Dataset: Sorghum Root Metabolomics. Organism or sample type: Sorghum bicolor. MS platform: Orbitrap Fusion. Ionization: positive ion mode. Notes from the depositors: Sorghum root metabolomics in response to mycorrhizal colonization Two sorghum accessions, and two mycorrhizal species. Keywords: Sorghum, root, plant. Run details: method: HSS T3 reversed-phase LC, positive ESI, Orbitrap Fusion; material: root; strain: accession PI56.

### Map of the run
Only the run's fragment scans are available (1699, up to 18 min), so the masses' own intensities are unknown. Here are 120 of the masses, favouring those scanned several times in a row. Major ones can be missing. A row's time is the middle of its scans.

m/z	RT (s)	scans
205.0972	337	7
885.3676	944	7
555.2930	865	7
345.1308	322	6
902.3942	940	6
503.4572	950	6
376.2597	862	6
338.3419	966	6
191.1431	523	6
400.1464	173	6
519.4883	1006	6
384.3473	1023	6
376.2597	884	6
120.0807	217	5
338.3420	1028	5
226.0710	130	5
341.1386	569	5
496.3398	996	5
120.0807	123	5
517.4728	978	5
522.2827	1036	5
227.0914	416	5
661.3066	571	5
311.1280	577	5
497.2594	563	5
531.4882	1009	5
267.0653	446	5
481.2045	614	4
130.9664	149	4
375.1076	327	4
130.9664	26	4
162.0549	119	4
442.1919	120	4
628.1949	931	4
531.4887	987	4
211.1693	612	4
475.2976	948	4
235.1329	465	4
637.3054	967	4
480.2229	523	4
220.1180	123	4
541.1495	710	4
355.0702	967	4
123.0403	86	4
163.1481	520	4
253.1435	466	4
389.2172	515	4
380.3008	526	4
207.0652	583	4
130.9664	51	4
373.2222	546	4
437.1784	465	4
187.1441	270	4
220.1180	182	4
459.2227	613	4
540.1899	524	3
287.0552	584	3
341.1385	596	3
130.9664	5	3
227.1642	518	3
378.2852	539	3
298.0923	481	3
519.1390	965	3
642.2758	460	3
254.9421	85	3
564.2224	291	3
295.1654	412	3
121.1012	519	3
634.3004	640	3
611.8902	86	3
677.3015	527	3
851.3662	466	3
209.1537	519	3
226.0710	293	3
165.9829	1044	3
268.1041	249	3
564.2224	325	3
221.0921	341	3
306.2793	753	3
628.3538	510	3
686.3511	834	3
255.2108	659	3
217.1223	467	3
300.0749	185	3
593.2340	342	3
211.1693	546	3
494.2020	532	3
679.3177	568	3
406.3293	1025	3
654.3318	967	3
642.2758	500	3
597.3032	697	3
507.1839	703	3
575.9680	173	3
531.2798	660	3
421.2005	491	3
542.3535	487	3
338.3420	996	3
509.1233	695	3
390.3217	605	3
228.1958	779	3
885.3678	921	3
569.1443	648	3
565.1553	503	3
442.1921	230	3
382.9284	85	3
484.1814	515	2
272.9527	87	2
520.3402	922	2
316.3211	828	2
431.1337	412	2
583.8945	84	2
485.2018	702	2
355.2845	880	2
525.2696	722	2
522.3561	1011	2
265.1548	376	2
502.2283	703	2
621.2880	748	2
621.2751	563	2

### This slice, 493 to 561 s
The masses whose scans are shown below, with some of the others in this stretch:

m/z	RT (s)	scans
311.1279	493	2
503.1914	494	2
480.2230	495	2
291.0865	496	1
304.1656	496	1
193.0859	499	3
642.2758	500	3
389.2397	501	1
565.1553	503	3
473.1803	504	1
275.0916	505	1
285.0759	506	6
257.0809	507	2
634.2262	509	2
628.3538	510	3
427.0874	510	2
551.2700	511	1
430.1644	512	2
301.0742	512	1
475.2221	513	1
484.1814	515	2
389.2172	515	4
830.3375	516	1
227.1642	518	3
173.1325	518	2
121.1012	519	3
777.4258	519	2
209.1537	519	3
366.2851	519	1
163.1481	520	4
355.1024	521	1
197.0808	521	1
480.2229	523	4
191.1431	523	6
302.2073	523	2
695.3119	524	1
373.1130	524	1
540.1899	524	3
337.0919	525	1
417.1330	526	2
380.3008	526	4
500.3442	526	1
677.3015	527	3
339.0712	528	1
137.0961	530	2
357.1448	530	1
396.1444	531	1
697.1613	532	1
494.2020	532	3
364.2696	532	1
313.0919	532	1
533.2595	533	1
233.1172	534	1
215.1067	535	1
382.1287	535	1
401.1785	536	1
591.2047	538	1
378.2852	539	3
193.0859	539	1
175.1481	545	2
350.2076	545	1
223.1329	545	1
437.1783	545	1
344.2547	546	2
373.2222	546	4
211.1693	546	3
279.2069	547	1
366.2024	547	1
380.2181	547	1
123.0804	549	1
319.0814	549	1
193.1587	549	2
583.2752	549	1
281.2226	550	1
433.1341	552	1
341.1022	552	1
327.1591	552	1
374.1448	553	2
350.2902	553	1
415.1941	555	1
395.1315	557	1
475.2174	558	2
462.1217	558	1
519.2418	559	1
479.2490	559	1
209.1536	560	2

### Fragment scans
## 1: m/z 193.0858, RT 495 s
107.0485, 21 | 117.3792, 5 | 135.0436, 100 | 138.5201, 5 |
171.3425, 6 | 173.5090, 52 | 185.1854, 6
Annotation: Ion C11H13O3+, likely [M+H]+ of C11H12O3; structure open.
Possible structures for C11H12O3 [M+H]+ (probability):
  Helional, CC(C=O)Cc1ccc2c(c1)OCO2: 26%
  Piperonyl acetone, CC(=O)CCc1ccc2c(c1)OCO2: 5%
  other: 69%
Peaks:
  107.0485 = C7H7O+ (C4H6O2 lost)
  135.0436 = C8H7O2+ (C3H6O lost)

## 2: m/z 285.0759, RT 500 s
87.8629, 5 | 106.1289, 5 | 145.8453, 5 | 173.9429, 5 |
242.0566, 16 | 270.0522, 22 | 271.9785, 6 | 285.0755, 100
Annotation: Ion C16H13O5+, likely [M+H]+ of C16H12O5; structure open.
Possible structures for C16H13O5 [M]+ (probability):
  2-(3-hydroxy-4-methoxyphenyl)chromenylium-5,7-diol, COc1ccc(-c2ccc3c(O)cc(O)cc3[o+]2)cc1O: 11%
  other: 89%
Peaks:
  242.0566 = C14H10O4+•
  270.0522 = C15H10O5+•
  285.0755 = C16H13O5+ precursor

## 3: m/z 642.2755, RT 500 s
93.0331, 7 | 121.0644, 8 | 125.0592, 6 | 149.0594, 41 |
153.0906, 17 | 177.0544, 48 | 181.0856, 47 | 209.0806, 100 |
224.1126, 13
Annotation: Ion C30H44NO14+, likely [M+NH4]+ of C30H40O14; structure open.
Peaks:
  93.0331 = C6H5O+
  121.0644 = C8H9O+
  125.0592 = C7H9O2+
  149.0594 = C9H9O2+
  153.0906 = C9H13O2+
  177.0544 = C10H9O3+
  181.0856 = C10H13O3+
  209.0806 = C11H13O4+
  224.1126 = C8H18NO6+

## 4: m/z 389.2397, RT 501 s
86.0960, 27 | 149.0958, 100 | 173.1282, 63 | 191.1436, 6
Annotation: Ion C17H33N4O6+, likely [M+H]+ of C17H32N4O6; structure open.
Peaks:
  86.0960 = C5H12N+
  149.0958 = C10H13O+
  173.1282 = C8H17N2O2+

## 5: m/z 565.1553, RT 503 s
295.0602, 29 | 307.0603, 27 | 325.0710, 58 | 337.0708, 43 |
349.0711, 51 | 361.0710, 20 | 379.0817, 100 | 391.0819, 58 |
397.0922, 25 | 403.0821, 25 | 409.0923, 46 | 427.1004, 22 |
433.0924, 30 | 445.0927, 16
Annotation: The ion is C26H29O14+.

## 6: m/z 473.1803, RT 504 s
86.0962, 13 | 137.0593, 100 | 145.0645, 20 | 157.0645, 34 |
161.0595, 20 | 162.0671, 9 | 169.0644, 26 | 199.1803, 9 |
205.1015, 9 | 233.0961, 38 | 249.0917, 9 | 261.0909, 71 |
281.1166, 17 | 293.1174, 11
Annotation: Low-mass fragments fit 137.0593 C8H9O2+, 86.0962 C5H12N+.

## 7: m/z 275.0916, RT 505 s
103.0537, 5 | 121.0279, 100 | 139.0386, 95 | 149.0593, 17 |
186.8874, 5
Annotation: Tentatively Afzelechin, Oc1ccc(C2Oc3cc(O)cc(O)c3CC2O)cc1 (C15H14O5, [M+H]+).
Possible structures for C15H14O5 [M+H]+ (probability):
  Afzelechin, Oc1ccc(C2Oc3cc(O)cc(O)c3CC2O)cc1: 58%
  Luteoliflavan, Oc1cc(O)c2c(c1)OC(c1ccc(O)c(O)c1)CC2: 6%
  3-(2,4,6-trihydroxyphenyl)-1-(4-hydroxyphenyl)-propan-1-one, O=C(CCc1c(O)cc(O)cc1O)c1ccc(O)cc1: 5%
  other: 31%
Peaks:
  103.0537 = C8H7+
  121.0279 = C7H5O2+
  139.0386 = C7H7O3+
  149.0593 = C9H9O2+

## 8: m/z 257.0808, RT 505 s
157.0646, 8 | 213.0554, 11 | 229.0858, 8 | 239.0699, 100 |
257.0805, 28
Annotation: The ion is C15H13O4+.
Peaks:
  157.0646 = C11H9O+
  229.0858 = C14H13O3+ (CO lost)
  239.0699 = C15H11O3+ (H2O lost)
  257.0805 = C15H13O4+ precursor

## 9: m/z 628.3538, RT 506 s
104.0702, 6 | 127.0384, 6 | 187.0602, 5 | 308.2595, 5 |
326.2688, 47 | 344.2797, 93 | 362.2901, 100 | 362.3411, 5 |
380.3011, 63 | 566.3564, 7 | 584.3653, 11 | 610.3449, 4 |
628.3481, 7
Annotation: Best ion formula, uncertain: C28H54NO14+.

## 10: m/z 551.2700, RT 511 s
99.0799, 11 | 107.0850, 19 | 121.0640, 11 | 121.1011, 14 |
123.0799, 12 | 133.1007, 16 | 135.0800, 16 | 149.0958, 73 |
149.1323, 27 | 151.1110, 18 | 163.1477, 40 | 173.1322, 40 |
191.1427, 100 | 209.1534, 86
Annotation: Ion C25H43O13+, likely [M+H]+ of C25H42O13; structure open.
Peaks:
  99.0799 = C6H11O+
  107.0850 = C8H11+
  121.0640 = C8H9O+
  121.1011 = C9H13+
  123.0799 = C8H11O+
  133.1007 = C10H13+
  135.0800 = C9H11O+
  149.0958 = C10H13O+
  149.1323 = C11H17+
  151.1110 = C10H15O+
  163.1477 = C12H19+
  173.1322 = C13H17+
  191.1427 = C13H19O+
  209.1534 = C13H21O2+

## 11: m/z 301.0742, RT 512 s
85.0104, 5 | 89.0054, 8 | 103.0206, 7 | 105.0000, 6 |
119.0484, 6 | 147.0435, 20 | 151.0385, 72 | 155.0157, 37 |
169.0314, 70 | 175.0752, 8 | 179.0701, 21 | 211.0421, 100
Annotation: The ion is C13H17O6S+.
Peaks:
  85.0104 = C4H5S+
  89.0054 = C3H5OS+
  103.0206 = C4H7OS+
  105.0000 = C3H5O2S+
  119.0484 = C8H7O+
  147.0435 = C9H7O2+
  151.0385 = C8H7O3+
  155.0157 = C7H7O2S+
  169.0314 = C8H9O2S+
  175.0752 = C11H11O2+
  179.0701 = C10H11O3+
  211.0421 = C10H11O3S+ (C3H6O3 lost)

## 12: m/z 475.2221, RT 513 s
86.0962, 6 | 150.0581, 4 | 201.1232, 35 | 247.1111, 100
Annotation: Ion C20H35N4O7S+, likely [M+H]+ of C20H34N4O7S; structure open.
Peaks:
  86.0962 = C5H12N+
  150.0581 = C5H12NO2S+
  201.1232 = C9H17N2O3+

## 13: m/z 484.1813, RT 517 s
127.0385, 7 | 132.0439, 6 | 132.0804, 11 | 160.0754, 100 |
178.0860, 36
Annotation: The ion is C22H30NO11+.
Peaks:
  127.0385 = C6H7O3+
  132.0439 = C8H6NO+
  132.0804 = C9H10N+
  160.0754 = C10H10NO+
  178.0860 = C10H12NO2+

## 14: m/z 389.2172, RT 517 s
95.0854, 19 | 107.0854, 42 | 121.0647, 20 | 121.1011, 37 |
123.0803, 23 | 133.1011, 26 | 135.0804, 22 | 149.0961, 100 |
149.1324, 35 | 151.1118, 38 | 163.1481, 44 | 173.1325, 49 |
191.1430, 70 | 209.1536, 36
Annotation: Ion C19H33O8+, likely [M+H]+ of C19H32O8; structure open.
Peaks:
  95.0854 = C7H11+
  107.0854 = C8H11+
  121.0647 = C8H9O+
  121.1011 = C9H13+
  123.0803 = C8H11O+
  133.1011 = C10H13+
  135.0804 = C9H11O+
  149.0961 = C10H13O+
  149.1324 = C11H17+
  151.1118 = C10H15O+
  163.1481 = C12H19+
  173.1325 = C13H17+
  191.1430 = C13H19O+
  209.1536 = C13H21O2+

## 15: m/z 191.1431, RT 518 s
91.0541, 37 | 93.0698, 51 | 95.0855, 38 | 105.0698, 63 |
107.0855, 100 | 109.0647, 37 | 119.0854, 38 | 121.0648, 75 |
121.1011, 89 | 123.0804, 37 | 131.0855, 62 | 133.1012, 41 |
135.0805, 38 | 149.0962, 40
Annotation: The ion is C13H19O+.
Peaks:
  91.0541 = C7H7+
  93.0698 = C7H9+ (C6H10O lost)
  95.0855 = C7H11+ (C6H8O lost)
  105.0698 = C8H9+ (C5H10O lost)
  107.0855 = C8H11+ (C5H8O lost)
  109.0647 = C7H9O+ (C6H10 lost)
  119.0854 = C9H11+ (C4H8O lost)
  121.0648 = C8H9O+ (C5H10 lost)
  121.1011 = C9H13+ (C4H6O lost)
  123.0804 = C8H11O+ (C5H8 lost)
  131.0855 = C10H11+ (C3H8O lost)
  133.1012 = C10H13+ (C3H6O lost)
  135.0805 = C9H11O+ (C4H8 lost)
  149.0962 = C10H13O+ (C3H6 lost)

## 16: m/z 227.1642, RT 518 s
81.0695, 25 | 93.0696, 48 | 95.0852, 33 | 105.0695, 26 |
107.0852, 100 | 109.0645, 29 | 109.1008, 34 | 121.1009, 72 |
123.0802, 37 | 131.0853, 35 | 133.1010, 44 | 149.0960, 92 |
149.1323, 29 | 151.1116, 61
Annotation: Ion C13H23O3+, likely [M+H]+ of C13H22O3; structure open.
Peaks:
  81.0695 = C6H9+
  93.0696 = C7H9+
  95.0852 = C7H11+
  105.0695 = C8H9+
  107.0852 = C8H11+
  109.0645 = C7H9O+
  109.1008 = C8H13+
  121.1009 = C9H13+
  123.0802 = C8H11O+
  131.0853 = C10H11+
  133.1010 = C10H13+
  149.0960 = C10H13O+
  149.1323 = C11H17+ (C2H6O3 lost)
  151.1116 = C10H15O+ (C3H8O2 lost)

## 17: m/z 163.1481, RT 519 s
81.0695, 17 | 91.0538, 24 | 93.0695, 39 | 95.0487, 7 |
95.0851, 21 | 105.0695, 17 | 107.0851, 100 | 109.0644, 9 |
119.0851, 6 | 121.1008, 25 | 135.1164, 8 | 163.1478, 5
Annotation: The ion is C12H19+.
Peaks:
  81.0695 = C6H9+ (C6H10 lost)
  91.0538 = C7H7+ (C5H12 lost)
  93.0695 = C7H9+ (C5H10 lost)
  95.0851 = C7H11+ (C5H8 lost)
  105.0695 = C8H9+ (C4H10 lost)
  107.0851 = C8H11+ (C4H8 lost)
  119.0851 = C9H11+ (C3H8 lost)
  121.1008 = C9H13+ (C3H6 lost)
  135.1164 = C10H15+ (C2H4 lost)
  163.1478 = C12H19+ precursor

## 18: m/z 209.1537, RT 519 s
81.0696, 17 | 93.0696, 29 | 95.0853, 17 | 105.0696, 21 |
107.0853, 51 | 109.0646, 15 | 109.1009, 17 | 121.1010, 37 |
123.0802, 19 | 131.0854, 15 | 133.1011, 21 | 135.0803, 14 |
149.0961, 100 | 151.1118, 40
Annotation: Elutes with scan 16, and together they fit one molecule, C13H22O3, as [M+H]+ there and [M+H-H2O]+ here. The ion is then C13H21O2+.
Peaks:
  81.0696 = C6H9+
  93.0696 = C7H9+
  95.0853 = C7H11+
  105.0696 = C8H9+
  107.0853 = C8H11+
  109.0646 = C7H9O+
  109.1009 = C8H13+
  121.1010 = C9H13+ (C4H8O2 lost)
  123.0802 = C8H11O+ (C5H10O lost)
  131.0854 = C10H11+
  133.1011 = C10H13+ (C3H8O2 lost)
  135.0803 = C9H11O+ (C4H10O lost)
  149.0961 = C10H13O+ (C3H8O lost)
  151.1118 = C10H15O+ (C3H6O lost)

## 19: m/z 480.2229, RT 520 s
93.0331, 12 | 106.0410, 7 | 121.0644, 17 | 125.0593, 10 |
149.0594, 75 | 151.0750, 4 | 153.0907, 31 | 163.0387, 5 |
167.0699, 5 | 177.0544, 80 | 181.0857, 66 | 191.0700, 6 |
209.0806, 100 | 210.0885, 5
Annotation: Ion C24H34NO9+, likely [M+NH4]+ of C24H30O9; structure open.
Peaks:
  93.0331 = C6H5O+
  121.0644 = C8H9O+
  125.0593 = C7H9O2+
  149.0594 = C9H9O2+
  151.0750 = C9H11O2+
  153.0907 = C9H13O2+
  163.0387 = C9H7O3+
  167.0699 = C9H11O3+
  177.0544 = C10H9O3+
  181.0857 = C10H13O3+
  191.0700 = C11H11O3+
  209.0806 = C11H13O4+

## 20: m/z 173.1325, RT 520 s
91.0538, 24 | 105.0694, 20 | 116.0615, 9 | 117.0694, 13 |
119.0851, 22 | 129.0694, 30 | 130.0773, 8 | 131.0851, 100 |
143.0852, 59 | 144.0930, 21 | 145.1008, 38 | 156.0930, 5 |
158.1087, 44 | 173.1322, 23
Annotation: The ion is C13H17+.
Peaks:
  91.0538 = C7H7+ (C6H10 lost)
  105.0694 = C8H9+ (C5H8 lost)
  117.0694 = C9H9+ (C4H8 lost)
  119.0851 = C9H11+ (C4H6 lost)
  129.0694 = C10H9+ (C3H8 lost)
  131.0851 = C10H11+ (C3H6 lost)
  143.0852 = C11H11+ (C2H6 lost)
  144.0930 = C11H12+•
  145.1008 = C11H13+ (C2H4 lost)
  158.1087 = C12H14+•
  173.1322 = C13H17+ precursor

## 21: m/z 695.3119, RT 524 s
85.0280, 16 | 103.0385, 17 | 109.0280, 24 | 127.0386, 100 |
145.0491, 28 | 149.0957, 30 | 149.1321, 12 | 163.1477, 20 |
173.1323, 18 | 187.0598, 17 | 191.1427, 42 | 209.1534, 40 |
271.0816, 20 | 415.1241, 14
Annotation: Ion C31H51O17+, likely [M+H]+ of C31H50O17; structure open.
Peaks:
  85.0280 = C4H5O2+
  103.0385 = C4H7O3+
  109.0280 = C6H5O2+
  127.0386 = C6H7O3+
  145.0491 = C6H9O4+
  149.0957 = C10H13O+
  149.1321 = C11H17+
  163.1477 = C12H19+
  173.1323 = C13H17+
  187.0598 = C8H11O5+
  191.1427 = C13H19O+
  209.1534 = C13H21O2+

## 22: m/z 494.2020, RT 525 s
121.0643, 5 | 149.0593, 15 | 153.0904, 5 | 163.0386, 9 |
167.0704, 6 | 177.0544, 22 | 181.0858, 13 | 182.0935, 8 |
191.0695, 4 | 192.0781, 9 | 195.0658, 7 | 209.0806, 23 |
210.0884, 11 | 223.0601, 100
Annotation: Ion C24H32NO10+, likely [M+NH4]+ of C24H28O10; structure open.
Possible structures for C24H28O10 [M+NH4]+ (probability):
  COc1cc(C(=O)C(COC(C)=O)Oc2c(OC)cc(C)cc2OC)cc(OC)c1OC(C)=O: 8%
  COc1cc(C(OC(C)=O)C(C)Oc2c(OC)cc(C=CC(=O)O)cc2OC)cc(OC)c1O (in silico): 4%
  other: 88%
Peaks:
  121.0643 = C8H9O+
  149.0593 = C9H9O2+
  153.0904 = C9H13O2+
  163.0386 = C9H7O3+
  167.0704 = C9H11O3+
  177.0544 = C10H9O3+
  181.0858 = C10H13O3+
  191.0695 = C11H11O3+
  209.0806 = C11H13O4+
  210.0884 = C11H14O4+•
  223.0601 = C11H11O5+

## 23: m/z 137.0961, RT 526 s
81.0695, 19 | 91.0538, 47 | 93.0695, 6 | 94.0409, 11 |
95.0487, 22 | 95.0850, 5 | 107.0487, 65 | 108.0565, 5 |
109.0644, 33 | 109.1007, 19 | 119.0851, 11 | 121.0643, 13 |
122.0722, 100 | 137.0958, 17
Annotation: The ion is C9H13O+. May be an in-source fragment.
Peaks:
  81.0695 = C6H9+ (C3H4O lost)
  91.0538 = C7H7+ (C2H6O lost)
  93.0695 = C7H9+ (C2H4O lost)
  94.0409 = C6H6O+•
  95.0487 = C6H7O+ (C3H6 lost)
  95.0850 = C7H11+ (C2H2O lost)
  107.0487 = C7H7O+ (C2H6 lost)
  109.0644 = C7H9O+ (C2H4 lost)
  109.1007 = C8H13+ (CO lost)
  119.0851 = C9H11+ (H2O lost)
  121.0643 = C8H9O+ (CH4 lost)
  122.0722 = C8H10O+•
  137.0958 = C9H13O+ precursor

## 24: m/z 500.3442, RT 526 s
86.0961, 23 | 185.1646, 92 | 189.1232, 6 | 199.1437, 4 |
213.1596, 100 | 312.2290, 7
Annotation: Ion C24H46N5O6+, likely [M+H]+ of C24H45N5O6; structure open.
Possible structures for C24H45N5O6 [M+H]+ (probability):
  CC(C)CC(N)C(=O)NC(C(=O)NC(C(=O)NC(CC(C)C)C(=O)NCC(=O)O)C(C)C)C(C)C (in silico): 6%
  CCC(C)C(NC(=O)C(N)C(C)C)C(=O)NC(C(=O)NC(C(=O)NCC(=O)O)C(C)CC)C(C)C: 4%
  other: 90%
Peaks:
  86.0961 = C5H12N+
  185.1646 = C10H21N2O+
  189.1232 = C8H17N2O3+
  199.1437 = C10H19N2O2+
  213.1596 = C11H21N2O2+

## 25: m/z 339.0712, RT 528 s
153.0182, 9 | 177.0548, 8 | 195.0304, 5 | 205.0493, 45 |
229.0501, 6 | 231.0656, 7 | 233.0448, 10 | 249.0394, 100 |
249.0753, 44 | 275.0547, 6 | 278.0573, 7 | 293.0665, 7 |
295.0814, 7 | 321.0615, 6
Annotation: Ion C15H15O9+, likely [M+H]+ of C15H14O9; structure open.
Peaks:
  153.0182 = C7H5O4+
  177.0548 = C10H9O3+
  205.0493 = C11H9O4+
  249.0394 = C12H9O6+ (C3H6O3 lost)
  249.0753 = C13H13O5+ (C2H2O4 lost)
  275.0547 = C14H11O6+ (CH2O2 + H2O lost)

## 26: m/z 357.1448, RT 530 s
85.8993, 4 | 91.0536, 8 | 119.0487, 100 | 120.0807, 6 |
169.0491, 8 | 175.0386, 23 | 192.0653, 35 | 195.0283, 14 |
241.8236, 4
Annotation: Ion C19H21N2O5+, likely [M+H]+ of C19H20N2O5; structure open.
Possible structures for C19H20N2O5 [M+H]+ (probability):
  NC(Cc1ccc(C(=O)NC(Cc2ccccc2)C(=O)O)cc1)C(=O)O (in silico): 14%
  other: 86%
Peaks:
  91.0536 = C7H7+
  119.0487 = C8H7O+
  120.0807 = C8H10N+
  169.0491 = C8H9O4+
  175.0386 = C10H7O3+
  192.0653 = C10H10NO3+
  195.0283 = C9H7O5+

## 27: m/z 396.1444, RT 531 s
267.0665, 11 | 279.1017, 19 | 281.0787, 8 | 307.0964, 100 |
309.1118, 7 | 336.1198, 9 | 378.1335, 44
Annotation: The ion is C22H22NO6+.
Peaks:
  279.1017 = C18H15O3+
  307.0964 = C19H15O4+ (C3H7NO2 lost)
  309.1118 = C19H17O4+ (C3H5NO2 lost)
  378.1335 = C22H20NO5+ (H2O lost)

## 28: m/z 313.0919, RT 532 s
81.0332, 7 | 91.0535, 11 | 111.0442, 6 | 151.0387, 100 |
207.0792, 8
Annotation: Ion C14H17O8+, likely [M+H]+ of C14H16O8; structure open.
Peaks:
  81.0332 = C5H5O+
  91.0535 = C7H7+
  111.0442 = C6H7O2+
  151.0387 = C8H7O3+

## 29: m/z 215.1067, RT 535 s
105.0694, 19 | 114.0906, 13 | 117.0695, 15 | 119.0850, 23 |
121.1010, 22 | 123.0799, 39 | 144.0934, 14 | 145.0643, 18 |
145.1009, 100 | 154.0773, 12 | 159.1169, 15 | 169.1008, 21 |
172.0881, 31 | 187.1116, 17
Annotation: The ion is C14H15O2+.
Peaks:
  105.0694 = C8H9+
  117.0695 = C9H9+ (C5H6O2 lost)
  119.0850 = C9H11+ (C5H4O2 lost)
  123.0799 = C8H11O+ (C6H4O lost)
  144.0934 = C11H12+•
  145.0643 = C10H9O+ (C4H6O lost)
  145.1009 = C11H13+ (C3H2O2 lost)
  154.0773 = C12H10+•
  159.1169 = C12H15+ (C2O2 lost)
  169.1008 = C13H13+ (CH2O2 lost)
  172.0881 = C12H12O+•
  187.1116 = C13H15O+ (CO lost)

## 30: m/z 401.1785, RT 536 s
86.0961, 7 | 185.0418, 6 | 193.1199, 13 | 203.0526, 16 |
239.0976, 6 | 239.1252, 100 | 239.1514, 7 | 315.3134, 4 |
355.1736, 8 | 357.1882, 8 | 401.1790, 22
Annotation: Ion C17H30NaO9+, likely [M+Na]+ of C17H30O9; structure open.
Peaks:
  185.0418 = C6H10NaO5+
  193.1199 = C10H18NaO2+
  203.0526 = C6H12NaO6+
  239.1252 = C11H20NaO4+
  357.1882 = C16H30NaO7+ (CO2 lost)
  401.1790 = C17H30NaO9+ precursor

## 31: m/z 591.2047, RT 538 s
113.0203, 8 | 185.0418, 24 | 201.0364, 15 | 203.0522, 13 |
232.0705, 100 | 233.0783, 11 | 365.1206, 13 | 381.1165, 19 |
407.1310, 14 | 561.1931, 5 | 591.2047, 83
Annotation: Ion C27H36NaO13+, likely [M+Na]+ of C27H36O13; structure open.
Possible structures for C27H36O13 [M+Na]+ (probability):
  Citrusin B, COc1cc(C(O)C(CO)Oc2c(OC)cc(C=CCO)cc2OC)ccc1OC1OC(CO)C(O)C(O)C1O: 6%
  COc1cc(C(O)C(COC2OC(CO)C(O)C(O)C2O)Oc2c(OC)cc(C=CCO)cc2OC)ccc1O: 5%
  Guaiacylglycerol beta-sinapyl ether 7-O-glucoside, COc1cc(C(OC2OC(CO)C(O)C(O)C2O)C(CO)Oc2c(OC)cc(C=CCO)cc2OC)ccc1O: 5%
  other: 84%
Peaks:
  113.0203 = C3H6NaO3+
  185.0418 = C6H10NaO5+
  201.0364 = C6H10NaO6+
  203.0522 = C6H12NaO6+
  232.0705 = C11H13NaO4+•
  233.0783 = C11H14NaO4+
  365.1206 = C16H22NaO8+
  381.1165 = C18H21O9+
  407.1310 = C18H24NaO9+
  561.1931 = C26H34NaO12+ (CH2O lost)
  591.2047 = C27H36NaO13+ precursor

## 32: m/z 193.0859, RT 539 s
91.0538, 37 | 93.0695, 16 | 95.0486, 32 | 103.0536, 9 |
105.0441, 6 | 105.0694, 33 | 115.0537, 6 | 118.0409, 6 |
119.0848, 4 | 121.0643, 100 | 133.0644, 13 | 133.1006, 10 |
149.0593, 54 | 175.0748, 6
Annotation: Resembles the [M+H-H2O]+ spectrum of Genipin (COC(=O)C1=COC(O)C2C(CO)=CCC12, m/z 209.0808); the precursor differs by -O. That gives C11H13O3+. The link is tentative.
Peaks:
  91.0538 = C7H7+
  93.0695 = C7H9+
  95.0486 = C6H7O+ (C5H6O2 lost)
  103.0536 = C8H7+ (C3H6O3 lost)
  105.0694 = C8H9+ (C3H4O3 lost)
  115.0537 = C9H7+ (C2H6O3 lost)
  119.0848 = C9H11+ (C2H2O3 lost)
  121.0643 = C8H9O+ (C3H4O2 lost)
  133.0644 = C9H9O+ (C2H4O2 lost)
  149.0593 = C9H9O2+ (C2H4O lost)
  175.0748 = C11H11O2+ (H2O lost)

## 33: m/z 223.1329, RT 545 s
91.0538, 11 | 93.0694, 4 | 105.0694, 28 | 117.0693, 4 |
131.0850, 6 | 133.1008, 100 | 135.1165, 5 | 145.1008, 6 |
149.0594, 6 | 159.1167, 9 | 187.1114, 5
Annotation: The ion is C13H19O3+.
Peaks:
  91.0538 = C7H7+
  93.0694 = C7H9+
  105.0694 = C8H9+
  117.0693 = C9H9+
  131.0850 = C10H11+ (C3H8O3 lost)
  133.1008 = C10H13+ (C3H6O3 lost)
  135.1165 = C10H15+ (C3H4O3 lost)
  145.1008 = C11H13+ (C2H6O3 lost)
  149.0594 = C9H9O2+ (C4H10O lost)
  159.1167 = C12H15+ (CH2O2 + H2O lost)
  187.1114 = C13H15O+ (2 H2O lost)

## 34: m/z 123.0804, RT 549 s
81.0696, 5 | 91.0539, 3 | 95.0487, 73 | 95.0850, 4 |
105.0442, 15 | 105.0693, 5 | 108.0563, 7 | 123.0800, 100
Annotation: The ion is C8H11O+.
Peaks:
  81.0696 = C6H9+ (C2H2O lost)
  91.0539 = C7H7+ (CH4O lost)
  95.0487 = C6H7O+ (C2H4 lost)
  95.0850 = C7H11+ (CO lost)
  105.0693 = C8H9+ (H2O lost)
  108.0563 = C7H8O+•
  123.0800 = C8H11O+ precursor

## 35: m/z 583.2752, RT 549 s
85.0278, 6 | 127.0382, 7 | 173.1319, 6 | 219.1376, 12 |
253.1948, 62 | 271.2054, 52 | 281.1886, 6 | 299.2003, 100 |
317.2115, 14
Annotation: The ion is C29H43O12+.
Peaks:
  85.0278 = C4H5O2+
  127.0382 = C6H7O3+
  173.1319 = C13H17+
  219.1376 = C14H19O2+
  253.1948 = C19H25+
  271.2054 = C19H27O+
  281.1886 = C20H25O+
  299.2003 = C20H27O2+

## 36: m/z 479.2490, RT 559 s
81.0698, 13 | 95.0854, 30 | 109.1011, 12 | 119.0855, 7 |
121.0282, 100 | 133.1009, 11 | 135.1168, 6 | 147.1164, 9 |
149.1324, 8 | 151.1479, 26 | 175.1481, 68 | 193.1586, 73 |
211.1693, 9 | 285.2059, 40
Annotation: The ion is C22H39O11+. This ion alone may not settle the call.
Peaks:
  81.0698 = C6H9+
  95.0854 = C7H11+
  109.1011 = C8H13+
  119.0855 = C9H11+
  121.0282 = C7H5O2+
  133.1009 = C10H13+
  135.1168 = C10H15+
  147.1164 = C11H15+
  149.1324 = C11H17+
  151.1479 = C11H19+
  175.1481 = C13H19+
  193.1586 = C13H21O+
  211.1693 = C13H23O2+
  285.2059 = C16H29O4+

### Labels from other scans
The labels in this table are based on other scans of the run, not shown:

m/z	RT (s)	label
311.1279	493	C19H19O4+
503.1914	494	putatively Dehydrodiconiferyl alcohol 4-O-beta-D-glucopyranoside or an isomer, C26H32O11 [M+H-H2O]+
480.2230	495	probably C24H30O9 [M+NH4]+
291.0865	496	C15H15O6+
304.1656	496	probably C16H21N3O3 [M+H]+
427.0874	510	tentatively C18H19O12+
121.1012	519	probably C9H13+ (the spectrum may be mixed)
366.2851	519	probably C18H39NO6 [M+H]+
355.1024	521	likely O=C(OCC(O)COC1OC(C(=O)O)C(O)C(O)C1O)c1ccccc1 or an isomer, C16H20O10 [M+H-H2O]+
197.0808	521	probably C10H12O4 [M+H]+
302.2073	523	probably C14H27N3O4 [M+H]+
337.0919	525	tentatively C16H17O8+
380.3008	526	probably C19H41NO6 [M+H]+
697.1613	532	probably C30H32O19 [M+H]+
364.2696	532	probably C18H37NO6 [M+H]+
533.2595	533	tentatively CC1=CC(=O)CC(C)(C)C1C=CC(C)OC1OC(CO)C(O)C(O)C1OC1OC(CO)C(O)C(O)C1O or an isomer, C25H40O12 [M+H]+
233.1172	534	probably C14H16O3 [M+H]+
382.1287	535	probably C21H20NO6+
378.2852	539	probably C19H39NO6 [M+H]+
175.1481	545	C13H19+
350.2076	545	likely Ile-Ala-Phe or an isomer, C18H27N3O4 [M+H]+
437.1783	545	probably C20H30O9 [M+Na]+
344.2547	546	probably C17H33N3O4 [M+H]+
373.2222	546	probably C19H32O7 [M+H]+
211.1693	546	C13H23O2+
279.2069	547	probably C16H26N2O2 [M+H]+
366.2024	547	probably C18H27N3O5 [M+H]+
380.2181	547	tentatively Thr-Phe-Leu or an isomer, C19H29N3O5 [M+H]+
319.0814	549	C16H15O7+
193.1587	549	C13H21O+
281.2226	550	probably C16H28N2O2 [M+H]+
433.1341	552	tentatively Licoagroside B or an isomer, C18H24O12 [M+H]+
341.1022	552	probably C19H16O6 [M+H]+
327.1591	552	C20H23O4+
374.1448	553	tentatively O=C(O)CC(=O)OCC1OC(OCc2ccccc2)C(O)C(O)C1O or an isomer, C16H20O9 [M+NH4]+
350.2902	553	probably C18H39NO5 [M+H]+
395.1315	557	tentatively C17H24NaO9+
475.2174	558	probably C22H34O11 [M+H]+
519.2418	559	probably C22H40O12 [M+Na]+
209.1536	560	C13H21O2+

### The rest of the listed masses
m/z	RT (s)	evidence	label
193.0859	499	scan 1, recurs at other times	probably C11H12O3 [M+H]+ (perhaps background, or a peak's tail)
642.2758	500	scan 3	probably C30H40O14 [M+NH4]+
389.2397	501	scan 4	probably C17H32N4O6 [M+H]+
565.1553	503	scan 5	probably C26H29O14+
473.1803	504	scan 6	unknown
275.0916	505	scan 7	tentatively Afzelechin, C15H14O5 [M+H]+
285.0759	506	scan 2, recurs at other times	probably C16H12O5 [M+H]+ (perhaps background, or a peak's tail)
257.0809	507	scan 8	C15H13O4+
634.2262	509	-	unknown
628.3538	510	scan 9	tentatively C28H54NO14+
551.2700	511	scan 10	probably C25H42O13 [M+H]+
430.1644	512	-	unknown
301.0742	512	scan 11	C13H17O6S+
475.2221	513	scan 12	probably C20H34N4O7S [M+H]+
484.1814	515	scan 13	C22H30NO11+
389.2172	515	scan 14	probably C19H32O8 [M+H]+
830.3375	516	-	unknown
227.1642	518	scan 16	probably C13H22O3 [M+H]+
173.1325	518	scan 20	C13H17+
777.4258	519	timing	probably [2M+H]+ of the molecule that gives 389.2172 (C19H32O8)
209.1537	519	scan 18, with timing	probably [M+H-H2O]+ of the molecule that gives 227.1642 (C13H22O3)
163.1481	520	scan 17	C12H19+
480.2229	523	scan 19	probably C24H30O9 [M+NH4]+
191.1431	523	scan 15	C13H19O+
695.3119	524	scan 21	probably C31H50O17 [M+H]+
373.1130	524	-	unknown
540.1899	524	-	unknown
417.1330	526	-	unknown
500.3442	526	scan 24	probably C24H45N5O6 [M+H]+
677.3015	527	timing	probably [M+H-H2O]+ of the molecule that gives 695.3119 (C31H50O17)
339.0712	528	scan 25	probably C15H14O9 [M+H]+
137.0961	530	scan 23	C9H13O+
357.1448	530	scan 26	probably C19H20N2O5 [M+H]+
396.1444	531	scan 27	C22H22NO6+
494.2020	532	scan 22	probably C24H28O10 [M+NH4]+
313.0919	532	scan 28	probably C14H16O8 [M+H]+
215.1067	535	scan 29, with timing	probably [M+H-H2O]+ of the molecule that gives 233.1172 (C14H16O3)
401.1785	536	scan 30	probably C17H30O9 [M+Na]+
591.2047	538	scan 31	probably C27H36O13 [M+Na]+
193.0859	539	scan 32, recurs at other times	C11H13O3+ (perhaps background, or a peak's tail)
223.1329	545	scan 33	C13H19O3+
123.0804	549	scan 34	C8H11O+
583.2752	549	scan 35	C29H43O12+
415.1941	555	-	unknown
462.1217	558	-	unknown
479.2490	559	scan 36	probably C22H39O11+

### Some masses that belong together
- At 515 s, 2 masses probably come from one molecule, C19H32O8: 389.2172 [M+H]+ and 777.4258 [2M+H]+.
- At 518 s, 2 masses probably come from one molecule, C13H22O3: 227.1642 [M+H]+ and 209.1537 [M+H-H2O]+.
- At 524 s, 2 masses probably come from one molecule, C31H50O17: 695.3119 [M+H]+ and 677.3015 [M+H-H2O]+.
- At 534 s, 2 masses probably come from one molecule, C14H16O3: 233.1172 [M+H]+ and 215.1067 [M+H-H2O]+.